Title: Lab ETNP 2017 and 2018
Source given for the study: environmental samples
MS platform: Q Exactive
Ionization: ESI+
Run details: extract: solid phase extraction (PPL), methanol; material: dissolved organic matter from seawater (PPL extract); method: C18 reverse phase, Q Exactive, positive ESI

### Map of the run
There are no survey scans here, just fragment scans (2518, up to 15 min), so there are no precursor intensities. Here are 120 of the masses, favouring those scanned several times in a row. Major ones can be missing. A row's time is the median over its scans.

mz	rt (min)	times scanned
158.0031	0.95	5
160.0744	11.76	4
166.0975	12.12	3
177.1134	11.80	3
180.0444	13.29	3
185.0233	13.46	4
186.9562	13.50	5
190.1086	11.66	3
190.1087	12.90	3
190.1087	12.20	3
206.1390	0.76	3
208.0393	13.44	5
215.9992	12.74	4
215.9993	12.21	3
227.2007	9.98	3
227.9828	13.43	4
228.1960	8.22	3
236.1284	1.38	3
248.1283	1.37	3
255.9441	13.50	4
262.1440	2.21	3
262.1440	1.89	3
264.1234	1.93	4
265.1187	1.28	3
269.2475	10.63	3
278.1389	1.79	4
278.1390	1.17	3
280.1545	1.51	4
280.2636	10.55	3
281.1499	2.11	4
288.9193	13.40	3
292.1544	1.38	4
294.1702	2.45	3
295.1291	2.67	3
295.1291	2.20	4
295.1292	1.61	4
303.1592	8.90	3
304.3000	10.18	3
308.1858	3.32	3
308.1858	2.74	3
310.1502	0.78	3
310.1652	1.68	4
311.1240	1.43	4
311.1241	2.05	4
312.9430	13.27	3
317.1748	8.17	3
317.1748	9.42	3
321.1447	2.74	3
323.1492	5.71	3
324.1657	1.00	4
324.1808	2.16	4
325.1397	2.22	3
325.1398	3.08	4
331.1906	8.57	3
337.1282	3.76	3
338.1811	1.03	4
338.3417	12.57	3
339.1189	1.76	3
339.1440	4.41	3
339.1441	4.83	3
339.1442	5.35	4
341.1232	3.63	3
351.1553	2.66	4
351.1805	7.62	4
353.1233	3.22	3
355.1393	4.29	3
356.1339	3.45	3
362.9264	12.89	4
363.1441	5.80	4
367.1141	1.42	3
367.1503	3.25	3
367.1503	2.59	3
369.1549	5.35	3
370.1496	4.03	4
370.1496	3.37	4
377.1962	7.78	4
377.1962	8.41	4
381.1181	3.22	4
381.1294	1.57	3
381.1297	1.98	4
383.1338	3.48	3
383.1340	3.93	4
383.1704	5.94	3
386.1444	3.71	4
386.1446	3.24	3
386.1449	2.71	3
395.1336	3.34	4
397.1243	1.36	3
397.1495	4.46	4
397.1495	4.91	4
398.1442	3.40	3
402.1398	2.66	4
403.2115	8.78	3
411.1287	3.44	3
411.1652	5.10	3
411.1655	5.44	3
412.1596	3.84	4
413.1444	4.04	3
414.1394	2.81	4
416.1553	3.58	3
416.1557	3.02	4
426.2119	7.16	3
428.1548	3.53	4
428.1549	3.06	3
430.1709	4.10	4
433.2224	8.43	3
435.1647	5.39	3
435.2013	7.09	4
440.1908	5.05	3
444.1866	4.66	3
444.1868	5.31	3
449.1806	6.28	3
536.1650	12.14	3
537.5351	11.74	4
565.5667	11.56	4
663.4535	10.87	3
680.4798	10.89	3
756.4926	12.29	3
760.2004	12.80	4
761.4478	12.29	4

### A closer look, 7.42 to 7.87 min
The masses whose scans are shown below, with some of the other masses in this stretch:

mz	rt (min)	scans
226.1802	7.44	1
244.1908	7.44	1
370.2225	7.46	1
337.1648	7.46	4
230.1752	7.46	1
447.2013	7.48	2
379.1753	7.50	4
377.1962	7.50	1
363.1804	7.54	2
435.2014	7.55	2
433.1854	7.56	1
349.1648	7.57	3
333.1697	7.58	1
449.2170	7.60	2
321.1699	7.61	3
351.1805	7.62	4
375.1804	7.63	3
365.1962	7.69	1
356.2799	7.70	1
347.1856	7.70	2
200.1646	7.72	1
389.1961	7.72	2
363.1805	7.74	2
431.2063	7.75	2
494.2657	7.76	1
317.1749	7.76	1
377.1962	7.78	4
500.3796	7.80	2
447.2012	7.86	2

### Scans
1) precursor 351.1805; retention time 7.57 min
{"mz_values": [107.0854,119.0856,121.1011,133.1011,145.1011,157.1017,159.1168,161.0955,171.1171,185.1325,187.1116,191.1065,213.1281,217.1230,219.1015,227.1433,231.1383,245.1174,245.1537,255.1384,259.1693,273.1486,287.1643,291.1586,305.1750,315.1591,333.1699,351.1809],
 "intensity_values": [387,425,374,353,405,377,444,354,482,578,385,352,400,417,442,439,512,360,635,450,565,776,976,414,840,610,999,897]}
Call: Likely formula C19H26O6 ([M+H]+, ion C19H27O6+). Confidence 0.91.
Peaks: 351.1809 C19H27O6+ precursor | 333.1699 C19H25O5+ (loss of H2O) | 315.1591 C19H23O4+ (loss of 2 H2O) | 305.1750 C18H25O4+ (loss of CH2O2) | 291.1586 C17H23O4+ (loss of C2H4O2) | 287.1643 C18H23O3+ (loss of CH2O2 + H2O) | 273.1486 C17H21O3+ (loss of C2H6O3) | 259.1693 C17H23O2+ (loss of C2H4O4) | 255.1384 C17H19O2+ | 245.1537 C16H21O2+ | 245.1174 C15H17O3+ | 231.1383 C15H19O2+ | 227.1433 C16H19O+ | 219.1015 C13H15O3+ | 217.1230 C14H17O2+ | 213.1281 C15H17O+ | 191.1065 C12H15O2+ | 187.1116 C13H15O+ | 185.1325 C14H17+ | 171.1171 C13H15+ | 161.0955 C11H13O+ | 159.1168 C12H15+ | 157.1017 C12H13+ | 145.1011 C11H13+ | 133.1011 C10H13+ | 121.1011 C9H13+ | 119.0856 C9H11+ | 107.0854 C8H11+

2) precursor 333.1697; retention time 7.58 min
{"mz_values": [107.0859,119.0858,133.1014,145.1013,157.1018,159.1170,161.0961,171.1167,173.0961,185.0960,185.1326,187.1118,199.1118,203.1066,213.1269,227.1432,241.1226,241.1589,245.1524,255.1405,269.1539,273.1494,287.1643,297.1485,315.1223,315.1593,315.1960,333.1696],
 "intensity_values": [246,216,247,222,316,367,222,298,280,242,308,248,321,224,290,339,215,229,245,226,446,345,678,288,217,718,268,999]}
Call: Ion formula C19H25O5+; adduct and structure open. Confidence 1.00.
Peaks: 333.1696 C19H25O5+ precursor | 315.1593 C19H23O4+ (loss of H2O) | 297.1485 C19H21O3+ (loss of 2 H2O) | 287.1643 C18H23O3+ (loss of CH2O2) | 273.1494 C17H21O3+ (loss of C2H4O2) | 269.1539 C18H21O2+ (loss of CH2O2 + H2O) | 241.1589 C17H21O+ (loss of C2H4O4) | 241.1226 C16H17O2+ (loss of C3H8O3) | 227.1432 C16H19O+ | 213.1269 C15H17O+ | 203.1066 C13H15O2+ | 199.1118 C14H15O+ | 187.1118 C13H15O+ | 185.1326 C14H17+ | 185.0960 C13H13O+ | 173.0961 C12H13O+ | 171.1167 C13H15+ | 161.0961 C11H13O+ | 159.1170 C12H15+ | 157.1018 C12H13+ | 145.1013 C11H13+ | 133.1014 C10H13+ | 119.0858 C9H11+ | 107.0859 C8H11+

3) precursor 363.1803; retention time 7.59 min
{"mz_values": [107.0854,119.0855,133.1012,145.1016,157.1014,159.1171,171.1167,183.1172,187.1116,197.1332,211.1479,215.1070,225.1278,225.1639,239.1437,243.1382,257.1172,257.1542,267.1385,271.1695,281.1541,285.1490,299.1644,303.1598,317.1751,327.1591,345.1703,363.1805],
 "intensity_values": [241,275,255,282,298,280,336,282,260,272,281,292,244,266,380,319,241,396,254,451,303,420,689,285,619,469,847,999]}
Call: Likely formula C20H26O6 ([M+H]+, ion C20H27O6+). Confidence 0.93.
Peaks: 363.1805 C20H27O6+ precursor | 345.1703 C20H25O5+ (loss of H2O) | 327.1591 C20H23O4+ (loss of 2 H2O) | 317.1751 C19H25O4+ (loss of CH2O2) | 303.1598 C18H23O4+ (loss of C2H4O2) | 299.1644 C19H23O3+ (loss of CH2O2 + H2O) | 285.1490 C18H21O3+ (loss of C2H6O3) | 281.1541 C19H21O2+ | 271.1695 C18H23O2+ (loss of C2H4O4) | 267.1385 C18H19O2+ | 257.1542 C17H21O2+ | 257.1172 C16H17O3+ | 243.1382 C16H19O2+ | 239.1437 C17H19O+ | 225.1639 C17H21+ | 225.1278 C16H17O+ | 215.1070 C14H15O2+ | 211.1479 C16H19+ | 197.1332 C15H17+ | 187.1116 C13H15O+ | 183.1172 C14H15+ | 171.1167 C13H15+ | 159.1171 C12H15+ | 157.1014 C12H13+ | 145.1016 C11H13+ | 133.1012 C10H13+ | 119.0855 C9H11+ | 107.0854 C8H11+

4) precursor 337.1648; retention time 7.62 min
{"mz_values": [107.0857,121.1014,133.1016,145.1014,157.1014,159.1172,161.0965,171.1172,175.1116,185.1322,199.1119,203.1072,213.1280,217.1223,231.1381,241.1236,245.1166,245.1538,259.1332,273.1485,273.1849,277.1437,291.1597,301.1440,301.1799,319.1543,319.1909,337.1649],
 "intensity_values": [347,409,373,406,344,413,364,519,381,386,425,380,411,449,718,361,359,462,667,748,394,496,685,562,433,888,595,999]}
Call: Likely formula C18H24O6 ([M+H]+, ion C18H25O6+). Confidence 0.97.
Peaks: 337.1649 C18H25O6+ precursor | 319.1543 C18H23O5+ (loss of H2O) | 301.1440 C18H21O4+ (loss of 2 H2O) | 291.1597 C17H23O4+ (loss of CH2O2) | 277.1437 C16H21O4+ (loss of C2H4O2) | 273.1485 C17H21O3+ (loss of CH2O2 + H2O) | 259.1332 C16H19O3+ (loss of C2H6O3) | 245.1538 C16H21O2+ (loss of C2H4O4) | 245.1166 C15H17O3+ (loss of C3H8O3) | 231.1381 C15H19O2+ | 217.1223 C14H17O2+ | 213.1280 C15H17O+ | 203.1072 C13H15O2+ | 199.1119 C14H15O+ | 185.1322 C14H17+ | 175.1116 C12H15O+ | 171.1172 C13H15+ | 161.0965 C11H13O+ | 159.1172 C12H15+ | 157.1014 C12H13+ | 145.1014 C11H13+ | 133.1016 C10H13+ | 121.1014 C9H13+ | 107.0857 C8H11+

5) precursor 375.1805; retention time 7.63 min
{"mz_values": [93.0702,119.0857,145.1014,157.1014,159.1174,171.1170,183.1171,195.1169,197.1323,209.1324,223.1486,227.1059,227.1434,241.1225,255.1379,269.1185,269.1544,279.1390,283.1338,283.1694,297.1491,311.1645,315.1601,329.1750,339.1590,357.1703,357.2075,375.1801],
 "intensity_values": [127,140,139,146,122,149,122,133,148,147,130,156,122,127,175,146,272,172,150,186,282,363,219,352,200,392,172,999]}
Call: Ion formula C21H27O6+; adduct and structure open. Confidence 1.00.
Peaks: 375.1801 C21H27O6+ precursor | 357.1703 C21H25O5+ (loss of H2O) | 339.1590 C21H23O4+ (loss of 2 H2O) | 329.1750 C20H25O4+ (loss of CH2O2) | 315.1601 C19H23O4+ (loss of C2H4O2) | 311.1645 C20H23O3+ (loss of CH2O2 + H2O) | 297.1491 C19H21O3+ (loss of C2H6O3) | 283.1694 C19H23O2+ (loss of C2H4O4) | 283.1338 C18H19O3+ (loss of C3H8O3) | 279.1390 C19H19O2+ | 269.1544 C18H21O2+ | 255.1379 C17H19O2+ | 241.1225 C16H17O2+ | 227.1434 C16H19O+ | 227.1059 C15H15O2+ | 223.1486 C17H19+ | 209.1324 C16H17+ | 197.1323 C15H17+ | 195.1169 C15H15+ | 183.1171 C14H15+ | 171.1170 C13H15+ | 159.1174 C12H15+ | 157.1014 C12H13+ | 145.1014 C11H13+ | 119.0857 C9H11+ | 93.0702 C7H9+

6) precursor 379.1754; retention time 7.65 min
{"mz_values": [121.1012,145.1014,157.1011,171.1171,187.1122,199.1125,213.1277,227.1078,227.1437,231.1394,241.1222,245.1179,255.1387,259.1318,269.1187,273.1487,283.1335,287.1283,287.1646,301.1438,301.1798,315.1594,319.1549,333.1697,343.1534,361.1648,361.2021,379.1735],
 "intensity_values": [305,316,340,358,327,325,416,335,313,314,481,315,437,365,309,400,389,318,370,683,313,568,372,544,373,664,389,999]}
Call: Likely formula C20H26O7 ([M+H]+, ion C20H27O7+). Confidence 0.89.
Peaks: 379.1735 C20H27O7+ precursor | 361.1648 C20H25O6+ (loss of H2O) | 343.1534 C20H23O5+ (loss of 2 H2O) | 333.1697 C19H25O5+ (loss of CH2O2) | 319.1549 C18H23O5+ (loss of C2H4O2) | 315.1594 C19H23O4+ (loss of CH2O2 + H2O) | 301.1798 C19H25O3+ (loss of CH2O4) | 301.1438 C18H21O4+ (loss of C2H6O3) | 287.1646 C18H23O3+ (loss of C2H4O4) | 287.1283 C17H19O4+ (loss of C3H8O3) | 283.1335 C18H19O3+ | 273.1487 C17H21O3+ | 255.1387 C17H19O2+ | 245.1179 C15H17O3+ | 241.1222 C16H17O2+ | 227.1437 C16H19O+ | 227.1078 C15H15O2+ | 213.1277 C15H17O+ | 199.1125 C14H15O+ | 187.1122 C13H15O+ | 171.1171 C13H15+ | 157.1011 C12H13+ | 145.1014 C11H13+ | 121.1012 C9H13+

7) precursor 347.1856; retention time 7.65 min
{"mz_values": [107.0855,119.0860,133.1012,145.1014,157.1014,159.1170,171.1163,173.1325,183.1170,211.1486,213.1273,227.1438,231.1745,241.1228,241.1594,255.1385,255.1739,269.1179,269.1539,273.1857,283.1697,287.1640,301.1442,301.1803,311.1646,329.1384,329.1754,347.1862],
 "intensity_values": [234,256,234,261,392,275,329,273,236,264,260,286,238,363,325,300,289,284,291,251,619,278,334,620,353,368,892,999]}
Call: Ion formula C20H27O5+; adduct and structure open. Confidence 0.99.
Peaks: 347.1862 C20H27O5+ precursor | 329.1754 C20H25O4+ (loss of H2O) | 311.1646 C20H23O3+ (loss of 2 H2O) | 301.1803 C19H25O3+ (loss of CH2O2) | 301.1442 C18H21O4+ (loss of C2H6O) | 287.1640 C18H23O3+ (loss of C2H4O2) | 283.1697 C19H23O2+ (loss of CH2O2 + H2O) | 273.1857 C18H25O2+ (loss of C2H2O3) | 269.1539 C18H21O2+ (loss of C2H6O3) | 269.1179 C17H17O3+ | 255.1739 C18H23O+ (loss of C2H4O4) | 255.1385 C17H19O2+ (loss of C3H8O3) | 241.1594 C17H21O+ | 241.1228 C16H17O2+ | 231.1745 C16H23O+ | 227.1438 C16H19O+ | 213.1273 C15H17O+ | 211.1486 C16H19+ | 183.1170 C14H15+ | 173.1325 C13H17+ | 171.1163 C13H15+ | 159.1170 C12H15+ | 157.1014 C12H13+ | 145.1014 C11H13+ | 133.1012 C10H13+ | 119.0860 C9H11+ | 107.0855 C8H11+

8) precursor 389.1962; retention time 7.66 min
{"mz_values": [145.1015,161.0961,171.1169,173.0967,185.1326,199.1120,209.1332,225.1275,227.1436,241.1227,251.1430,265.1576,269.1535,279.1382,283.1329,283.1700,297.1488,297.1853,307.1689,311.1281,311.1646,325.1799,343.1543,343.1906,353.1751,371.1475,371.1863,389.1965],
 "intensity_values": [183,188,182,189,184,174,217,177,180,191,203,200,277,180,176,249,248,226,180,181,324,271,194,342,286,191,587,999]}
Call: Ion formula C22H29O6+; adduct and structure open. Confidence 1.00.
Peaks: 389.1965 C22H29O6+ precursor | 371.1863 C22H27O5+ (loss of H2O) | 353.1751 C22H25O4+ (loss of 2 H2O) | 343.1906 C21H27O4+ (loss of CH2O2) | 343.1543 C20H23O5+ (loss of C2H6O) | 325.1799 C21H25O3+ (loss of CH2O2 + H2O) | 311.1646 C20H23O3+ (loss of C2H6O3) | 311.1281 C19H19O4+ | 307.1689 C21H23O2+ | 297.1853 C20H25O2+ (loss of C2H4O4) | 297.1488 C19H21O3+ (loss of C3H8O3) | 283.1700 C19H23O2+ | 283.1329 C18H19O3+ | 279.1382 C19H19O2+ | 269.1535 C18H21O2+ | 251.1430 C18H19O+ | 241.1227 C16H17O2+ | 227.1436 C16H19O+ | 225.1275 C16H17O+ | 209.1332 C16H17+ | 199.1120 C14H15O+ | 185.1326 C14H17+ | 173.0967 C12H13O+ | 171.1169 C13H15+ | 161.0961 C11H13O+ | 145.1015 C11H13+

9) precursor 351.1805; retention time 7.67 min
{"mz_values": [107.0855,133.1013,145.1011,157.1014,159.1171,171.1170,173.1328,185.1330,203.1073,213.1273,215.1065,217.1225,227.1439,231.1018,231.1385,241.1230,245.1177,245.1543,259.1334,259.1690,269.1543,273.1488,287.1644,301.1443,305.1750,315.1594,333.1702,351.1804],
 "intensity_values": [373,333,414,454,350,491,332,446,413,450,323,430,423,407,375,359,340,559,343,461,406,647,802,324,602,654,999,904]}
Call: Likely formula C19H26O6 ([M+H]+, ion C19H27O6+). Confidence 0.92.
Peaks: 351.1804 C19H27O6+ precursor | 333.1702 C19H25O5+ (loss of H2O) | 315.1594 C19H23O4+ (loss of 2 H2O) | 305.1750 C18H25O4+ (loss of CH2O2) | 301.1443 C18H21O4+ | 287.1644 C18H23O3+ (loss of CH2O2 + H2O) | 273.1488 C17H21O3+ (loss of C2H6O3) | 269.1543 C18H21O2+ | 259.1690 C17H23O2+ (loss of C2H4O4) | 259.1334 C16H19O3+ (loss of C3H8O3) | 245.1543 C16H21O2+ | 245.1177 C15H17O3+ | 241.1230 C16H17O2+ | 231.1385 C15H19O2+ | 231.1018 C14H15O3+ | 227.1439 C16H19O+ | 217.1225 C14H17O2+ | 215.1065 C14H15O2+ | 213.1273 C15H17O+ | 203.1073 C13H15O2+ | 185.1330 C14H17+ | 173.1328 C13H17+ | 171.1170 C13H15+ | 159.1171 C12H15+ | 157.1014 C12H13+ | 145.1011 C11H13+ | 133.1013 C10H13+ | 107.0855 C8H11+

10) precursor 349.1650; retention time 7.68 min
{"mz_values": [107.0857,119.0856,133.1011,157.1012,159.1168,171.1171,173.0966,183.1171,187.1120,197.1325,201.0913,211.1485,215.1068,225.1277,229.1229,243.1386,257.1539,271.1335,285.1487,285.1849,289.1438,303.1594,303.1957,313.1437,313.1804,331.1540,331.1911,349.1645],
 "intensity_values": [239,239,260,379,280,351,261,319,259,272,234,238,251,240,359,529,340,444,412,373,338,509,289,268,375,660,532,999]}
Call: Ion formula C19H25O6+; adduct and structure open. Confidence 1.00.
Peaks: 349.1645 C19H25O6+ precursor | 331.1540 C19H23O5+ (loss of H2O) | 313.1437 C19H21O4+ (loss of 2 H2O) | 303.1594 C18H23O4+ (loss of CH2O2) | 289.1438 C17H21O4+ (loss of C2H4O2) | 285.1487 C18H21O3+ (loss of CH2O2 + H2O) | 271.1335 C17H19O3+ (loss of C2H6O3) | 257.1539 C17H21O2+ (loss of C2H4O4) | 243.1386 C16H19O2+ | 229.1229 C15H17O2+ | 225.1277 C16H17O+ | 215.1068 C14H15O2+ | 211.1485 C16H19+ | 201.0913 C13H13O2+ | 197.1325 C15H17+ | 187.1120 C13H15O+ | 183.1171 C14H15+ | 173.0966 C12H13O+ | 171.1171 C13H15+ | 159.1168 C12H15+ | 157.1012 C12H13+ | 133.1011 C10H13+ | 119.0856 C9H11+ | 107.0857 C8H11+

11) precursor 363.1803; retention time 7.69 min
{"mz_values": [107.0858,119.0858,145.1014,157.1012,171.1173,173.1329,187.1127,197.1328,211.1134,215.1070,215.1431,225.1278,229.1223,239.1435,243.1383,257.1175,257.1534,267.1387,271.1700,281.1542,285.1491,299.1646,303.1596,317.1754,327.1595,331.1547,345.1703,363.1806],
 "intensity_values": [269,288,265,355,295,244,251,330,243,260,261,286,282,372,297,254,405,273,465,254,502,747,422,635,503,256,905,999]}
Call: Likely formula C20H26O6 ([M+H]+, ion C20H27O6+). Confidence 0.93.
Peaks: 363.1806 C20H27O6+ precursor | 345.1703 C20H25O5+ (loss of H2O) | 331.1547 C19H23O5+ (loss of CH4O) | 327.1595 C20H23O4+ (loss of 2 H2O) | 317.1754 C19H25O4+ (loss of CH2O2) | 303.1596 C18H23O4+ (loss of C2H4O2) | 299.1646 C19H23O3+ (loss of CH2O2 + H2O) | 285.1491 C18H21O3+ (loss of C2H6O3) | 281.1542 C19H21O2+ | 271.1700 C18H23O2+ (loss of C2H4O4) | 267.1387 C18H19O2+ | 257.1534 C17H21O2+ | 257.1175 C16H17O3+ | 243.1383 C16H19O2+ | 239.1435 C17H19O+ | 229.1223 C15H17O2+ | 225.1278 C16H17O+ | 215.1431 C15H19O+ | 215.1070 C14H15O2+ | 197.1328 C15H17+ | 187.1127 C13H15O+ | 173.1329 C13H17+ | 171.1173 C13H15+ | 157.1012 C12H13+ | 145.1014 C11H13+ | 119.0858 C9H11+ | 107.0858 C8H11+

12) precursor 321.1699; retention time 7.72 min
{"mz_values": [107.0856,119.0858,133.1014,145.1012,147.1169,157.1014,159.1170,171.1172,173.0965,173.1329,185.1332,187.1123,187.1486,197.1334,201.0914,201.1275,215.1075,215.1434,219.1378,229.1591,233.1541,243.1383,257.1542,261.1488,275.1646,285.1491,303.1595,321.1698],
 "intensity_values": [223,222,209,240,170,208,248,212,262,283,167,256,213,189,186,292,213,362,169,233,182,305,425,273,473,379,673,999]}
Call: Ion formula C18H25O5+; adduct and structure open. Confidence 1.00.
Peaks: 321.1698 C18H25O5+ precursor | 303.1595 C18H23O4+ (loss of H2O) | 285.1491 C18H21O3+ (loss of 2 H2O) | 275.1646 C17H23O3+ (loss of CH2O2) | 261.1488 C16H21O3+ (loss of C2H4O2) | 257.1542 C17H21O2+ (loss of CH2O2 + H2O) | 243.1383 C16H19O2+ (loss of C2H6O3) | 233.1541 C15H21O2+ (loss of C3H4O3) | 229.1591 C16H21O+ (loss of C2H4O4) | 219.1378 C14H19O2+ | 215.1434 C15H19O+ | 215.1075 C14H15O2+ | 201.1275 C14H17O+ | 201.0914 C13H13O2+ | 197.1334 C15H17+ | 187.1486 C14H19+ | 187.1123 C13H15O+ | 185.1332 C14H17+ | 173.1329 C13H17+ | 173.0965 C12H13O+ | 171.1172 C13H15+ | 159.1170 C12H15+ | 157.1014 C12H13+ | 147.1169 C11H15+ | 145.1012 C11H13+ | 133.1014 C10H13+ | 119.0858 C9H11+ | 107.0856 C8H11+

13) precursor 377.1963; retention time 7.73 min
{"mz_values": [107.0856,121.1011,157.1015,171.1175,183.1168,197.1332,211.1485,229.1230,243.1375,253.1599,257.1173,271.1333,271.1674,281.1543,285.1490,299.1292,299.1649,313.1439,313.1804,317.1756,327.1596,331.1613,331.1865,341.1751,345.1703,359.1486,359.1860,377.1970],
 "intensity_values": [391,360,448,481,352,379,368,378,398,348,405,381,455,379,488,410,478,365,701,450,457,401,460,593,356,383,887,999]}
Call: Likely formula C21H28O6 ([M+H]+, ion C21H29O6+). Confidence 0.92.
Peaks: 377.1970 C21H29O6+ precursor | 359.1860 C21H27O5+ (loss of H2O) | 345.1703 C20H25O5+ (loss of CH4O) | 341.1751 C21H25O4+ (loss of 2 H2O) | 327.1596 C20H23O4+ | 317.1756 C19H25O4+ (loss of C2H4O2) | 313.1804 C20H25O3+ (loss of CH2O2 + H2O) | 313.1439 C19H21O4+ | 299.1649 C19H23O3+ (loss of C2H6O3) | 285.1490 C18H21O3+ (loss of C3H8O3) | 281.1543 C19H21O2+ | 271.1333 C17H19O3+ | 257.1173 C16H17O3+ | 253.1599 C18H21O+ | 243.1375 C16H19O2+ | 229.1230 C15H17O2+ | 211.1485 C16H19+ | 197.1332 C15H17+ | 183.1168 C14H15+ | 171.1175 C13H15+ | 157.1015 C12H13+ | 121.1011 C9H13+ | 107.0856 C8H11+

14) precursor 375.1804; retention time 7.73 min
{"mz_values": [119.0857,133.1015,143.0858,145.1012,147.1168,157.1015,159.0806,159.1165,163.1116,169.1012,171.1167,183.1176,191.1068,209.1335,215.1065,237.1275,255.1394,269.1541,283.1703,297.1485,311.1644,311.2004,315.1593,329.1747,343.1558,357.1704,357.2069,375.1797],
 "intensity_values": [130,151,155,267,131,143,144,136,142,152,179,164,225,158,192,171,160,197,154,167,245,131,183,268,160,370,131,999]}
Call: Ion formula C21H27O6+; adduct and structure open. Confidence 1.00.
Peaks: 375.1797 C21H27O6+ precursor | 357.1704 C21H25O5+ (loss of H2O) | 329.1747 C20H25O4+ (loss of CH2O2) | 315.1593 C19H23O4+ (loss of C2H4O2) | 311.1644 C20H23O3+ (loss of CH2O2 + H2O) | 297.1485 C19H21O3+ (loss of C2H6O3) | 283.1703 C19H23O2+ (loss of C2H4O4) | 269.1541 C18H21O2+ | 237.1275 C17H17O+ | 215.1065 C14H15O2+ | 209.1335 C16H17+ | 191.1068 C12H15O2+ | 183.1176 C14H15+ | 171.1167 C13H15+ | 169.1012 C13H13+ | 163.1116 C11H15O+ | 159.1165 C12H15+ | 159.0806 C11H11O+ | 157.1015 C12H13+ | 147.1168 C11H15+ | 145.1012 C11H13+ | 143.0858 C11H11+ | 133.1015 C10H13+ | 119.0857 C9H11+

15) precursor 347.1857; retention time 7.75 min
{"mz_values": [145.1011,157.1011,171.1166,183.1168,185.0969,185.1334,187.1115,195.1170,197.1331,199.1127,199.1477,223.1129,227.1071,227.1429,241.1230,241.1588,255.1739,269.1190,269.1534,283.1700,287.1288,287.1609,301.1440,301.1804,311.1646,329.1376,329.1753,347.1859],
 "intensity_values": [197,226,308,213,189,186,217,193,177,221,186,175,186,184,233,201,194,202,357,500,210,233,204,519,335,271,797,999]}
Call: Ion formula C20H27O5+; adduct and structure open. Confidence 0.99.
Peaks: 347.1859 C20H27O5+ precursor | 329.1753 C20H25O4+ (loss of H2O) | 311.1646 C20H23O3+ (loss of 2 H2O) | 301.1804 C19H25O3+ (loss of CH2O2) | 301.1440 C18H21O4+ (loss of C2H6O) | 287.1288 C17H19O4+ (loss of C3H8O) | 283.1700 C19H23O2+ (loss of CH2O2 + H2O) | 269.1534 C18H21O2+ (loss of C2H6O3) | 255.1739 C18H23O+ (loss of C2H4O4) | 241.1588 C17H21O+ | 241.1230 C16H17O2+ | 227.1429 C16H19O+ | 227.1071 C15H15O2+ | 199.1477 C15H19+ | 199.1127 C14H15O+ | 197.1331 C15H17+ | 195.1170 C15H15+ | 187.1115 C13H15O+ | 185.1334 C14H17+ | 185.0969 C13H13O+ | 183.1168 C14H15+ | 171.1166 C13H15+ | 157.1011 C12H13+ | 145.1011 C11H13+

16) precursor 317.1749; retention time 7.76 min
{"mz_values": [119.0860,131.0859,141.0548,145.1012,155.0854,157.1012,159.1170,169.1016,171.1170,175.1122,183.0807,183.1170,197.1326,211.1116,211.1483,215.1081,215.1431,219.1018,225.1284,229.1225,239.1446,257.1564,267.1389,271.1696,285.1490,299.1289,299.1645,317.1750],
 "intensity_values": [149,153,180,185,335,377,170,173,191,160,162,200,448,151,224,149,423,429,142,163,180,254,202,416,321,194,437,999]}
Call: Ion formula C19H25O4+; adduct and structure open. Confidence 1.00.
Peaks: 317.1750 C19H25O4+ precursor | 299.1645 C19H23O3+ (loss of H2O) | 285.1490 C18H21O3+ (loss of CH4O) | 271.1696 C18H23O2+ (loss of CH2O2) | 267.1389 C18H19O2+ | 229.1225 C15H17O2+ (loss of C4H8O2) | 225.1284 C16H17O+ (loss of C3H8O3) | 219.1018 C13H15O3+ (loss of C6H10O) | 215.1431 C15H19O+ | 211.1483 C16H19+ | 211.1116 C15H15O+ | 197.1326 C15H17+ | 183.1170 C14H15+ | 183.0807 C13H11O+ | 175.1122 C12H15O+ | 171.1170 C13H15+ | 169.1016 C13H13+ | 159.1170 C12H15+ | 157.1012 C12H13+ | 155.0854 C12H11+ | 145.1012 C11H13+ | 141.0548 C7H9O3+ | 131.0859 C10H11+ | 119.0860 C9H11+

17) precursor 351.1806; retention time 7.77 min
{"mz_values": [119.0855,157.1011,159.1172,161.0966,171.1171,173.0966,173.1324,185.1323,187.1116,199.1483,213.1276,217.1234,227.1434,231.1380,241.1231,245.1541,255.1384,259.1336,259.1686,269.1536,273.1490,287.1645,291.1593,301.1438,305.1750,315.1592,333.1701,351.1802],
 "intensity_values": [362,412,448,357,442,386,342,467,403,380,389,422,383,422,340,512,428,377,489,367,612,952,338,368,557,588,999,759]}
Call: Likely formula C19H26O6 ([M+H]+, ion C19H27O6+). Confidence 0.92.
Peaks: 351.1802 C19H27O6+ precursor | 333.1701 C19H25O5+ (loss of H2O) | 315.1592 C19H23O4+ (loss of 2 H2O) | 305.1750 C18H25O4+ (loss of CH2O2) | 301.1438 C18H21O4+ | 291.1593 C17H23O4+ (loss of C2H4O2) | 287.1645 C18H23O3+ (loss of CH2O2 + H2O) | 273.1490 C17H21O3+ (loss of C2H6O3) | 269.1536 C18H21O2+ | 259.1686 C17H23O2+ (loss of C2H4O4) | 259.1336 C16H19O3+ (loss of C3H8O3) | 255.1384 C17H19O2+ | 245.1541 C16H21O2+ | 241.1231 C16H17O2+ | 231.1380 C15H19O2+ | 227.1434 C16H19O+ | 217.1234 C14H17O2+ | 213.1276 C15H17O+ | 199.1483 C15H19+ | 187.1116 C13H15O+ | 185.1323 C14H17+ | 173.1324 C13H17+ | 173.0966 C12H13O+ | 171.1171 C13H15+ | 161.0966 C11H13O+ | 159.1172 C12H15+ | 157.1011 C12H13+ | 119.0855 C9H11+

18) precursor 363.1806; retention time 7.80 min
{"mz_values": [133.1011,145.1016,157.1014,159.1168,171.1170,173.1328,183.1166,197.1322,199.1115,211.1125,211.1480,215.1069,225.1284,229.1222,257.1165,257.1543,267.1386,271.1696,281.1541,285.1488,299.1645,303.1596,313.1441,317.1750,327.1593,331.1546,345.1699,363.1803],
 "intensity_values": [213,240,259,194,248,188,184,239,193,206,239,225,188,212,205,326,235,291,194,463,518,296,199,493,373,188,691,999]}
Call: Likely formula C20H26O6 ([M+H]+, ion C20H27O6+). Confidence 0.92.
Peaks: 363.1803 C20H27O6+ precursor | 345.1699 C20H25O5+ (loss of H2O) | 331.1546 C19H23O5+ (loss of CH4O) | 327.1593 C20H23O4+ (loss of 2 H2O) | 317.1750 C19H25O4+ (loss of CH2O2) | 313.1441 C19H21O4+ | 303.1596 C18H23O4+ (loss of C2H4O2) | 299.1645 C19H23O3+ (loss of CH2O2 + H2O) | 285.1488 C18H21O3+ (loss of C2H6O3) | 281.1541 C19H21O2+ | 271.1696 C18H23O2+ (loss of C2H4O4) | 267.1386 C18H19O2+ | 257.1543 C17H21O2+ | 257.1165 C16H17O3+ | 229.1222 C15H17O2+ | 225.1284 C16H17O+ | 215.1069 C14H15O2+ | 211.1480 C16H19+ | 211.1125 C15H15O+ | 199.1115 C14H15O+ | 197.1322 C15H17+ | 183.1166 C14H15+ | 173.1328 C13H17+ | 171.1170 C13H15+ | 159.1168 C12H15+ | 157.1014 C12H13+ | 145.1016 C11H13+ | 133.1011 C10H13+

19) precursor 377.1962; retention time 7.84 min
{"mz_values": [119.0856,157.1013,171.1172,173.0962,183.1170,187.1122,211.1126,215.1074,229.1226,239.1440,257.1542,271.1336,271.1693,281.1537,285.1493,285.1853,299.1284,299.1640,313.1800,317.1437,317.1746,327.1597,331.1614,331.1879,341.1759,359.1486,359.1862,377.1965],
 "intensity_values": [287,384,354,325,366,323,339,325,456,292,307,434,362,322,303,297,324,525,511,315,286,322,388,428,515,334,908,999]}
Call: Likely formula C21H28O6 ([M+H]+, ion C21H29O6+). Confidence 0.93.
Peaks: 377.1965 C21H29O6+ precursor | 359.1862 C21H27O5+ (loss of H2O) | 341.1759 C21H25O4+ (loss of 2 H2O) | 327.1597 C20H23O4+ | 317.1746 C19H25O4+ (loss of C2H4O2) | 313.1800 C20H25O3+ (loss of CH2O2 + H2O) | 299.1640 C19H23O3+ (loss of C2H6O3) | 299.1284 C18H19O4+ | 285.1853 C19H25O2+ (loss of C2H4O4) | 285.1493 C18H21O3+ (loss of C3H8O3) | 281.1537 C19H21O2+ | 271.1693 C18H23O2+ | 271.1336 C17H19O3+ | 257.1542 C17H21O2+ | 239.1440 C17H19O+ | 229.1226 C15H17O2+ | 215.1074 C14H15O2+ | 211.1126 C15H15O+ | 187.1122 C13H15O+ | 183.1170 C14H15+ | 173.0962 C12H13O+ | 171.1172 C13H15+ | 157.1013 C12H13+ | 119.0856 C9H11+

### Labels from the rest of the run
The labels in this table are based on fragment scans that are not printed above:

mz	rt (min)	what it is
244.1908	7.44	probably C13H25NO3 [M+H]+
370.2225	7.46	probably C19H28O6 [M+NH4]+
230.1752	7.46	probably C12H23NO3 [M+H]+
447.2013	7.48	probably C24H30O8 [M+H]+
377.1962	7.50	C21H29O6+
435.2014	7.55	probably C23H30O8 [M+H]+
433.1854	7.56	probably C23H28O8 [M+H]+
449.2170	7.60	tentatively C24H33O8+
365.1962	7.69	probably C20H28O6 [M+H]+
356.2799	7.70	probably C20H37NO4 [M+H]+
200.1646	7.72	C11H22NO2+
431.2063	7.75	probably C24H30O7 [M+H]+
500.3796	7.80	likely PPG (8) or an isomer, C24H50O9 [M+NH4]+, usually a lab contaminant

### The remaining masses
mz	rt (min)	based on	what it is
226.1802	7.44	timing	probably [M+H-H2O]+ of the molecule that gives 244.1908 (C13H25NO3)
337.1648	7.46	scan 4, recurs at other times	probably C18H24O6 [M+H]+ (perhaps background, or a peak's tail)
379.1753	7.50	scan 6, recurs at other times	probably C20H26O7 [M+H]+ (perhaps background, or a peak's tail)
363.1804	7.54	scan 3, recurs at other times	probably C20H26O6 [M+H]+ (perhaps background, or a peak's tail)
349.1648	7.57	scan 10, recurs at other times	C19H25O6+ (perhaps background, or a peak's tail)
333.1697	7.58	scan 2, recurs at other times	C19H25O5+ (perhaps background, or a peak's tail)
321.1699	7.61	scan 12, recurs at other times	C18H25O5+ (perhaps background, or a peak's tail)
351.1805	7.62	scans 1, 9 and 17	probably C19H26O6 [M+H]+
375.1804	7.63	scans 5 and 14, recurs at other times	C21H27O6+ (perhaps background, or a peak's tail)
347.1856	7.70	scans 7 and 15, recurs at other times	C20H27O5+ (perhaps background, or a peak's tail)
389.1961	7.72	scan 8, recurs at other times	C22H29O6+ (perhaps background, or a peak's tail)
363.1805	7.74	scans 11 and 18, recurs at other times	probably C20H26O6 [M+H]+ (perhaps background, or a peak's tail)
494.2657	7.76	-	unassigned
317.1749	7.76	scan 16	C19H25O4+
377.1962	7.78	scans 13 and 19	probably C21H28O6 [M+H]+
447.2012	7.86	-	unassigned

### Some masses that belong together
- At 7.44 min, 2 masses probably come from one molecule, C13H25NO3: 244.1908 [M+H]+ and 226.1802 [M+H-H2O]+.